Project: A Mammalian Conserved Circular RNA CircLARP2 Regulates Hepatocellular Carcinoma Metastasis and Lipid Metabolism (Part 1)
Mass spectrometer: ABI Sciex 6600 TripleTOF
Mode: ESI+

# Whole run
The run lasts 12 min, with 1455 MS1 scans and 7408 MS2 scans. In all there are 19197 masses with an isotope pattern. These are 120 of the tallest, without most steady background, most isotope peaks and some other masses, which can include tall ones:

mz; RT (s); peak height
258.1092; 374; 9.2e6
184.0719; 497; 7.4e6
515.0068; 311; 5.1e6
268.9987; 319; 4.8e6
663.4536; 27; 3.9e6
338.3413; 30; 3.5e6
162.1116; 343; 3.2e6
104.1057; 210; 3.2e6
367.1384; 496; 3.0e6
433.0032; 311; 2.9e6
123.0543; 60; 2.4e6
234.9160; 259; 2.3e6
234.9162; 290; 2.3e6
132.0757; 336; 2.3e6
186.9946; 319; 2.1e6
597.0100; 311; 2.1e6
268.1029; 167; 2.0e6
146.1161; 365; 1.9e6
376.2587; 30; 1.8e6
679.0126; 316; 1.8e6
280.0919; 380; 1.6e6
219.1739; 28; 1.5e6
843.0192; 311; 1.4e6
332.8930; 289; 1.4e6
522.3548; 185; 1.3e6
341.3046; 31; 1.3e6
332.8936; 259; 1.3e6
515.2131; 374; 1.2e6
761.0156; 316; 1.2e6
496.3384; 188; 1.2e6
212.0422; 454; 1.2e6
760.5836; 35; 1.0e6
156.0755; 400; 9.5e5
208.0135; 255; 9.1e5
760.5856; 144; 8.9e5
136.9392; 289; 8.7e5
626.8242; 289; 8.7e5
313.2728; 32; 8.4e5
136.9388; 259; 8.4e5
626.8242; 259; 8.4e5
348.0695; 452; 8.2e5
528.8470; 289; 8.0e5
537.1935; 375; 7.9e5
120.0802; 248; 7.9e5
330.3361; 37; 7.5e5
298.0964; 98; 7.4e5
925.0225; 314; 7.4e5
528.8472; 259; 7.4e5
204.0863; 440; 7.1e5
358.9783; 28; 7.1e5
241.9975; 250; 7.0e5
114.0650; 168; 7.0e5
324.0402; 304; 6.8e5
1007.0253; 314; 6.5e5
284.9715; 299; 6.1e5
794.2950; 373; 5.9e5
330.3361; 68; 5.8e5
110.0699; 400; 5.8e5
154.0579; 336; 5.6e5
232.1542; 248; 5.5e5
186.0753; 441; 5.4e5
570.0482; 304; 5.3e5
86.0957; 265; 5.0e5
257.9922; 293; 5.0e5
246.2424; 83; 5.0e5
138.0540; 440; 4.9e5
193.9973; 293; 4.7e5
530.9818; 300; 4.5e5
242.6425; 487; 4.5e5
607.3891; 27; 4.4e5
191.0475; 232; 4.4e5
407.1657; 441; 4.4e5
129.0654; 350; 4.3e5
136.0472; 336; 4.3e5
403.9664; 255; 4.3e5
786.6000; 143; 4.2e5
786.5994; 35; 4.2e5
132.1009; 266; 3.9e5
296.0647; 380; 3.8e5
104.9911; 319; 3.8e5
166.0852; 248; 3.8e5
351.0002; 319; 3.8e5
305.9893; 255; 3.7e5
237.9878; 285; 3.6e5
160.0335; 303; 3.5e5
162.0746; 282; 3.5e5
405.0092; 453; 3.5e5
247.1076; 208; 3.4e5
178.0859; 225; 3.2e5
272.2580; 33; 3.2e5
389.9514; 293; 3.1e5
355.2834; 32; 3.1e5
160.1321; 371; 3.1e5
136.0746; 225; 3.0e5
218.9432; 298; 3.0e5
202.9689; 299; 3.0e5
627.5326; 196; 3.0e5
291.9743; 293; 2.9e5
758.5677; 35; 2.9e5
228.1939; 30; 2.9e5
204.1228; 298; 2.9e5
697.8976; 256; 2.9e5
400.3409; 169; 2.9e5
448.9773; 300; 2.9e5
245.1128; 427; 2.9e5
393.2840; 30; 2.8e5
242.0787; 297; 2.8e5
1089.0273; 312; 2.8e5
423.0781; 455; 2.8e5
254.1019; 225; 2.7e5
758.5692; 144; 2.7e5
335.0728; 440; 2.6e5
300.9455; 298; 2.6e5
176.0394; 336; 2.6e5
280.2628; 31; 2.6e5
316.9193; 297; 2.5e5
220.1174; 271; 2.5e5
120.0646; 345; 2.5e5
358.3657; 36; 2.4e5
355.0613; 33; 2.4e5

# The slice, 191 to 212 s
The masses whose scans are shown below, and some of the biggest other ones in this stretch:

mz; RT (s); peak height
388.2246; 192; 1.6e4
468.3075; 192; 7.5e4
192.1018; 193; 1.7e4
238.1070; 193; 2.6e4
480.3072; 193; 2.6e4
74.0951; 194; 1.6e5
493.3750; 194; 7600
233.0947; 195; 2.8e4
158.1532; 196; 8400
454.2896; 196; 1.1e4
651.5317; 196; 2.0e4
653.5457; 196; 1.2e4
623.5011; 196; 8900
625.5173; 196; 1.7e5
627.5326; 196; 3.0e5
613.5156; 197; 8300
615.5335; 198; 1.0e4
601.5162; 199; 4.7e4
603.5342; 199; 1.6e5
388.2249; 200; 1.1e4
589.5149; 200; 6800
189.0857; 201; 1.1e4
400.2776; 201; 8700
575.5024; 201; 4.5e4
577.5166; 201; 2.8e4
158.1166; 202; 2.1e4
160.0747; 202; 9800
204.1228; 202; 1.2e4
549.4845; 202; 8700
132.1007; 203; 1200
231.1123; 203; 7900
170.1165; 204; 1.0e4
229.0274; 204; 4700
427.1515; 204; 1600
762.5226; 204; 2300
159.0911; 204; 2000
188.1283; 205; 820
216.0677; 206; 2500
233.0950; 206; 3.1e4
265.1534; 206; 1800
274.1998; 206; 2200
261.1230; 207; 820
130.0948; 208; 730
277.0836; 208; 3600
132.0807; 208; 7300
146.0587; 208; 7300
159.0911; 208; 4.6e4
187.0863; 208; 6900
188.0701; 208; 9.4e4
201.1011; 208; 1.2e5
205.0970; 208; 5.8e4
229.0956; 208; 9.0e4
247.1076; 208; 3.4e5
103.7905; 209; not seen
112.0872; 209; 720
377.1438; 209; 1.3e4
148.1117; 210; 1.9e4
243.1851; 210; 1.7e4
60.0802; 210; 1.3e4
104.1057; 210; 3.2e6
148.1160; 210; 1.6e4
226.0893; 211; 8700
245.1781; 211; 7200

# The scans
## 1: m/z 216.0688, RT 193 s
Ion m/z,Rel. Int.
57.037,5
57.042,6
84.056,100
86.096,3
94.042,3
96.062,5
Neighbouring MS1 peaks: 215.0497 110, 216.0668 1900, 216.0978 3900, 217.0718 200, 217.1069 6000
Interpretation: Formula candidates: C9H14NO3S+, score 0.73. Top candidate: [M+H]+ of C9H13NO3S. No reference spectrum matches. The spectrum may be mixed.

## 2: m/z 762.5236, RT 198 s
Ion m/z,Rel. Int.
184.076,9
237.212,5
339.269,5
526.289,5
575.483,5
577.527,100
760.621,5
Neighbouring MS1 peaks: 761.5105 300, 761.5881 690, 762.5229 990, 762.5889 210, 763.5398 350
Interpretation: Ion formula C40H77NO10P+; adduct and structure open. (p = 0.97). Class: Glycerophospholipids.
Peak formulas, by exact mass:
- 577.527 = C34H74O4P+ (C6H3NO6 lost)
- 339.269 = C24H35O+
- 184.076 = C12H10NO+

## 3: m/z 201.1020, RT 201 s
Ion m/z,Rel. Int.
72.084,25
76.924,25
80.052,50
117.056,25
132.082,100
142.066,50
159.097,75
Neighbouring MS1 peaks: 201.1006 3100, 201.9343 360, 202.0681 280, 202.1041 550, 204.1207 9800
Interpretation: Ion formula probably C12H13N2O+. This scan alone may not settle the call. Much of the strong signal is not assigned to this ion.

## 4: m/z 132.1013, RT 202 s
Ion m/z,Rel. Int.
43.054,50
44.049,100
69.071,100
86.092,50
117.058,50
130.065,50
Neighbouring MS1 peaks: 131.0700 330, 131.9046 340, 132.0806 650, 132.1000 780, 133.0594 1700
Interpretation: Ion formula C6H14NO2+; adduct and structure open. (p = 1.00). Class: Carboxylic acids and derivatives. May be an in-source fragment.
Peak formulas, by exact mass:
- 69.071 = C5H9+ (CH5NO2 lost)
- 44.049 = C2H6N+ (C4H8O2 lost)
- 43.054 = C3H7+ (C3H7NO2 lost)

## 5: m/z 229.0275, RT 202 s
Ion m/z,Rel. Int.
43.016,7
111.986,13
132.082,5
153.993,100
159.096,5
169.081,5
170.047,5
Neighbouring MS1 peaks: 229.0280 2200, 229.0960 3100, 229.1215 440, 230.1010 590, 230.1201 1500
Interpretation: Ion formula probably C8H9N2O4S+. This scan alone may not settle the call. Much of the strong signal is not assigned to this ion. The spectrum may be mixed.

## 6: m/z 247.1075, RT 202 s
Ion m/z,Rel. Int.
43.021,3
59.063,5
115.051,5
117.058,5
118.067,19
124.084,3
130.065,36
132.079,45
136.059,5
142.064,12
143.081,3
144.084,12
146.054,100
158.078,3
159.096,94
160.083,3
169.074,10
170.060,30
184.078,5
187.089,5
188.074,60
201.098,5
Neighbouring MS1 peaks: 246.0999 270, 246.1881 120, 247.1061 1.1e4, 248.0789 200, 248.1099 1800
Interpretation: Ion formula C13H15N2O3+; adduct and structure open. This ion alone may not settle the call. Much of the strong signal is not assigned to this ion.

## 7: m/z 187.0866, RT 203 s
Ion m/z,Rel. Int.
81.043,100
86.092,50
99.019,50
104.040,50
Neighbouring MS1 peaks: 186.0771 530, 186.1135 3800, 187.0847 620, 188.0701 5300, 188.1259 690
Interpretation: Ion formula probably C11H11N2O+. This ion alone may not settle the call. Much of the strong signal is not assigned to this ion. The spectrum may be mixed.

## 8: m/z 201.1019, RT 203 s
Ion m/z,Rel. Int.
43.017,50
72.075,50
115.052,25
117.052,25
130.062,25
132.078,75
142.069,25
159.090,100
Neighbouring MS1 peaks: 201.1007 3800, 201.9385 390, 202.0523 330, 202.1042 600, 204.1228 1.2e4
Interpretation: Ion formula C12H13N2O+; adduct and structure open. This scan alone may not settle the call. Much of the strong signal is not assigned to this ion.

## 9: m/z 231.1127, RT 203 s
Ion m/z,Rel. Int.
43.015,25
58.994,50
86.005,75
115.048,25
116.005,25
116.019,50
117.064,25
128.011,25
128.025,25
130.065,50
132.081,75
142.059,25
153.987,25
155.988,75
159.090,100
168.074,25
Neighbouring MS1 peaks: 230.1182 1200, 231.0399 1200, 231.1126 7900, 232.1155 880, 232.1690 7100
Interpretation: Low-mass fragments fit 132.081 C9H10N+, 130.065 C9H8N+. Formula: undetermined. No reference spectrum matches.

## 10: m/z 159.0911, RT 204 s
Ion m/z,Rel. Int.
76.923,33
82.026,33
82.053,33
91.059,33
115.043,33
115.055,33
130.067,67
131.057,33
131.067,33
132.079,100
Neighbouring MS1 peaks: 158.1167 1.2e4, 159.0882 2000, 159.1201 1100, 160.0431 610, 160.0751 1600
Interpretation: Ion C10H11N2+, likely [M+H]+ of C10H10N2; structure open.

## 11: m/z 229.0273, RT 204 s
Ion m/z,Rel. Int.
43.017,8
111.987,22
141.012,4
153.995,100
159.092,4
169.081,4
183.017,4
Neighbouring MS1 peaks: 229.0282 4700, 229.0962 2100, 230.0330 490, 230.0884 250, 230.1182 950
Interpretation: Ion C8H9N2O4S+, likely [M+H]+ of C8H8N2O4S; structure open. (p = 0.95).
Peak formulas, by exact mass:
- 153.995 = C6H4NO2S+ (C2H5NO2 lost)
- 141.012 = C5H5N2OS+ (C3H4O3 lost)
- 43.017 = C2H3O+ (C6H6N2O3S lost)

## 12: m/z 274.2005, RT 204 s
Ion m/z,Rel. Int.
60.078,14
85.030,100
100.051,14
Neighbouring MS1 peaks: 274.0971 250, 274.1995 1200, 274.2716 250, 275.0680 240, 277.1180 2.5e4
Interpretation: Ion formula probably C14H28NO4+. Much of the strong signal is not assigned to this ion.

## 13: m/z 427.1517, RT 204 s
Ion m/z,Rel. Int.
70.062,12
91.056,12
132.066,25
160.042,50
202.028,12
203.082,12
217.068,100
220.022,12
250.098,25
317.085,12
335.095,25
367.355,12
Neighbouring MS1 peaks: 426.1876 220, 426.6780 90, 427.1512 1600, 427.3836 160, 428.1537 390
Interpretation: Formula candidates: C19H27N2O7S+, score 0.08. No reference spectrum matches.

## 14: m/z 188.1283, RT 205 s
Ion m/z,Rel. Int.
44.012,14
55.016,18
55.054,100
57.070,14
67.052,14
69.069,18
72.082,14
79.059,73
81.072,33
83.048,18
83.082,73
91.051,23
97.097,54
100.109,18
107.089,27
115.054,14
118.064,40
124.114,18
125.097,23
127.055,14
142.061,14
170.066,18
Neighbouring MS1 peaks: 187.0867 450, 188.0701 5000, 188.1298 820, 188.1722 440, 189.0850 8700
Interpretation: Ion formula probably C9H18NO3+. This scan alone may not settle the call. Much of the strong signal is not assigned to this ion. The spectrum may be mixed.

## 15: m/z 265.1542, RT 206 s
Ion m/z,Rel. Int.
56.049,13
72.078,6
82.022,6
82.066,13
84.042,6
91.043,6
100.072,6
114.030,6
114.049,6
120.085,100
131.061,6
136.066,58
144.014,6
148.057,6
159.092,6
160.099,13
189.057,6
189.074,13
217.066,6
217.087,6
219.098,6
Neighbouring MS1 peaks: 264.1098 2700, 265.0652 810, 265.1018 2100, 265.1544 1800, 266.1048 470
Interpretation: Ion formula probably C14H21N2O3+. This scan alone may not settle the call. Much of the strong signal is not assigned to this ion. The spectrum may be mixed.

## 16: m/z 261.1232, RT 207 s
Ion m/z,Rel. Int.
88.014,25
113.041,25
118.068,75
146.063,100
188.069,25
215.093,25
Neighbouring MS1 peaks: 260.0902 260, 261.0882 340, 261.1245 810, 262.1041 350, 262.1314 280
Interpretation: Ion formula probably C14H17N2O3+. Much of the strong signal is not assigned to this ion. The spectrum may be mixed.

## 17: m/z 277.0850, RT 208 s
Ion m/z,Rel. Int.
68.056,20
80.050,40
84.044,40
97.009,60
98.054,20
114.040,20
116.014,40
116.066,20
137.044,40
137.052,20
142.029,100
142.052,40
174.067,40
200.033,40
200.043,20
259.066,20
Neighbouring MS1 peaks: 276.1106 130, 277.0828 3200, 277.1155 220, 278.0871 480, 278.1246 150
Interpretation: Low-mass fragments fit 84.044 C4H6NO+, 80.050 C5H6N+. Formula: undetermined. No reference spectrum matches.

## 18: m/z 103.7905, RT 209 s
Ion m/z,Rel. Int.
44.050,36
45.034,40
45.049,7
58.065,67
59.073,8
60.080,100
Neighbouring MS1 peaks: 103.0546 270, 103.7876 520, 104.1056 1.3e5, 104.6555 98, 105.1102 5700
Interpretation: Formula: undetermined. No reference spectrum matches. The spectrum may be mixed.

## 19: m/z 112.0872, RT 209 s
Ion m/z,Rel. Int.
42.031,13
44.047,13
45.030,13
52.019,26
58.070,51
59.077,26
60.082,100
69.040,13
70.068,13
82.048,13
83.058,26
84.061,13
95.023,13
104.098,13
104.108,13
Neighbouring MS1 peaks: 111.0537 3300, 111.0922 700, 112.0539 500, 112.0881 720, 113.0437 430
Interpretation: Ion formula probably C5H10N3+. This ion alone may not settle the call. Much of the strong signal is not assigned to this ion.

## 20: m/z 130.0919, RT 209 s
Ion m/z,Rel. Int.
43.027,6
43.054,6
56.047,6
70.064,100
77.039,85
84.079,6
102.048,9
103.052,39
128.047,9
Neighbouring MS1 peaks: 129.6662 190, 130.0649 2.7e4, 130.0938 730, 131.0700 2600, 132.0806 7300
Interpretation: Formula: undetermined. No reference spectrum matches. The spectrum may be mixed.

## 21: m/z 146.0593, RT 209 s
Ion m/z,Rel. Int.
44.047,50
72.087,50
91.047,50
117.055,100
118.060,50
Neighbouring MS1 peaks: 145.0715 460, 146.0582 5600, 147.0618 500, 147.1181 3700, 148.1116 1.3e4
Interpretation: Ion formula probably C9H8NO+. Much of the strong signal is not assigned to this ion.

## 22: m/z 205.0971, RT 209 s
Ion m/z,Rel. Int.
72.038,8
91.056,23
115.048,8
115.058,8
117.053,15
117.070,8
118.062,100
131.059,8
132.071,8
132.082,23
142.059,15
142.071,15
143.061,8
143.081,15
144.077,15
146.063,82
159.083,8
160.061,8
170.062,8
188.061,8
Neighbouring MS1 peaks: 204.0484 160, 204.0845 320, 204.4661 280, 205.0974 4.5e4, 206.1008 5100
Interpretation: Ion formula C11H13N2O2+; adduct and structure open. This ion alone may not settle the call. Much of the strong signal is not assigned to this ion.

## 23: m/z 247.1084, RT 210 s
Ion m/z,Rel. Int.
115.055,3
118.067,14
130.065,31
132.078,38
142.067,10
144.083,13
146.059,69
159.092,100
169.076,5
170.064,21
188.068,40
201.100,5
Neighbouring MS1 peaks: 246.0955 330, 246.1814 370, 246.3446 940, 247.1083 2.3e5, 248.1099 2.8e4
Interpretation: Neutral formula C13H14N2O3 ([M+H]+); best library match N-Acetyltryptophan, SMILES CC(O)=NC(Cc1c[nH]c2ccccc12)C(=O)O. (Carboxylic acids and derivatives).
Peak formulas, by exact mass:
- 201.100 = C12H13N2O+ (CH2O2 lost)
- 188.068 = C11H10NO2+ (C2H5NO lost)
- 169.076 = C11H9N2+ (C2H6O3 lost)
- 159.092 = C10H11N2+ tryptophan immonium
- 146.059 = C9H8NO+ (C4H7NO2 lost)
- 130.065 = C9H8N+ indolylmethyl (quinolinium)

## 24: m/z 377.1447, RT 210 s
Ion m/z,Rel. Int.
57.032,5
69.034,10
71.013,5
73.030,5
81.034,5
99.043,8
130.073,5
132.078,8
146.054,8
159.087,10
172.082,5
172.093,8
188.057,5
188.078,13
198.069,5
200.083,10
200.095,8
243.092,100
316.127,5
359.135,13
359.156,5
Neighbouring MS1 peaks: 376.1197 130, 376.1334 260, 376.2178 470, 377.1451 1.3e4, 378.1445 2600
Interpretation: Formula C17H20N4O6, ion [M+H]+. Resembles Riboflavin (Cc1cc2nc3c(O)nc(=O)nc-3n(CC(O)C(O)C(O)CO)c2cc1C) but not peak for peak; possibly an isomer.
Peak formulas, by exact mass:
- 359.135 = C17H19N4O5+ (H2O lost)
- 316.127 = C16H18N3O4+ (CH3NO2 lost)
- 99.043 = C5H7O2+
- 81.034 = C5H5O+
- 71.013 = C3H3O2+
- 69.034 = C4H5O+
- 57.032 = C3H5O+

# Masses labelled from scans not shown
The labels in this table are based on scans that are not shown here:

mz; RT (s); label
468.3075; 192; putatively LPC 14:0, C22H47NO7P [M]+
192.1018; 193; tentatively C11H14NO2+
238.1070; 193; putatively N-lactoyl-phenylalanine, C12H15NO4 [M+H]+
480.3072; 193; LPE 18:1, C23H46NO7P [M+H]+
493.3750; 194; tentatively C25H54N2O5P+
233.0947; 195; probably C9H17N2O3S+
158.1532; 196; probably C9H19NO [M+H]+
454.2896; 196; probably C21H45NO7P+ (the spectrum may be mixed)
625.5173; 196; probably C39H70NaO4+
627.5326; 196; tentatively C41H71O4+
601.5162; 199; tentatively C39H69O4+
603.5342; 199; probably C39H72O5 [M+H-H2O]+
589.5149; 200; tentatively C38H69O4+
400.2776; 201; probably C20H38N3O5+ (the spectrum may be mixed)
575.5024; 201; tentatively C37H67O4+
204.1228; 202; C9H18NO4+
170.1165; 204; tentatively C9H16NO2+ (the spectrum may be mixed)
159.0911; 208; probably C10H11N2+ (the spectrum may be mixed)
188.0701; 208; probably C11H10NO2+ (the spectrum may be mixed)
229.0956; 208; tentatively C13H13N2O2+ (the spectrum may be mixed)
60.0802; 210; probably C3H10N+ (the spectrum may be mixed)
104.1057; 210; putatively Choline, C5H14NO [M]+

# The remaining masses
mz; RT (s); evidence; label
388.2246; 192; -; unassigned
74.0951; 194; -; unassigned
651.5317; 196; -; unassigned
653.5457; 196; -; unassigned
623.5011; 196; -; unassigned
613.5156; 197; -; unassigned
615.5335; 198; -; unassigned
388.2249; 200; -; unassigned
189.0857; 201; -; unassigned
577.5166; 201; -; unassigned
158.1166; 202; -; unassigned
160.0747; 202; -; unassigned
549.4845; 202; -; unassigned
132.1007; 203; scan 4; C6H14NO2+
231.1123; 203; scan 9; unassigned
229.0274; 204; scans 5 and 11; probably C8H8N2O4S [M+H]+
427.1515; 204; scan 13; unassigned
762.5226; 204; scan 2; C40H77NO10P+
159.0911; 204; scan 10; probably C10H10N2 [M+H]+
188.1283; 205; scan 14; tentatively C9H18NO3+ (the spectrum may be mixed)
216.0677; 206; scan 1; unassigned
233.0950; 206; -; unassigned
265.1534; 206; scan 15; tentatively C14H21N2O3+ (the spectrum may be mixed)
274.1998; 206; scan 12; tentatively C14H28NO4+ (the spectrum may be mixed)
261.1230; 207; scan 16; tentatively C14H17N2O3+ (the spectrum may be mixed)
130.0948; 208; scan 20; unassigned
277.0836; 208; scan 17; unassigned
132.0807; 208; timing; probably an in-source fragment of the molecule that gives 247.1076 (putatively N-Acetyltryptophan)
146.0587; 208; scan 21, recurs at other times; tentatively C9H8NO+ (the spectrum may be mixed) (perhaps background, or a peak's tail)
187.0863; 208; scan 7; tentatively C11H11N2O+ (the spectrum may be mixed)
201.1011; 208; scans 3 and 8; tentatively C12H13N2O+ (the spectrum may be mixed)
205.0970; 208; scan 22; probably C11H13N2O2+ (the spectrum may be mixed)
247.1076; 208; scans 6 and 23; putatively N-Acetyltryptophan, C13H14N2O3 [M+H]+
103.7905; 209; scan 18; unassigned
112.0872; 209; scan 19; tentatively C5H10N3+ (the spectrum may be mixed)
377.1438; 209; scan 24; tentatively Riboflavin or an isomer, C17H20N4O6 [M+H]+
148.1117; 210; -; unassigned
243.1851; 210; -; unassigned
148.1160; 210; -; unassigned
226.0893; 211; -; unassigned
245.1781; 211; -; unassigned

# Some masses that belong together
- At 208 s, 2 masses probably come from one molecule, putatively N-Acetyltryptophan (C13H14N2O3): 247.1076 [M+H]+ and 132.0807 fragment.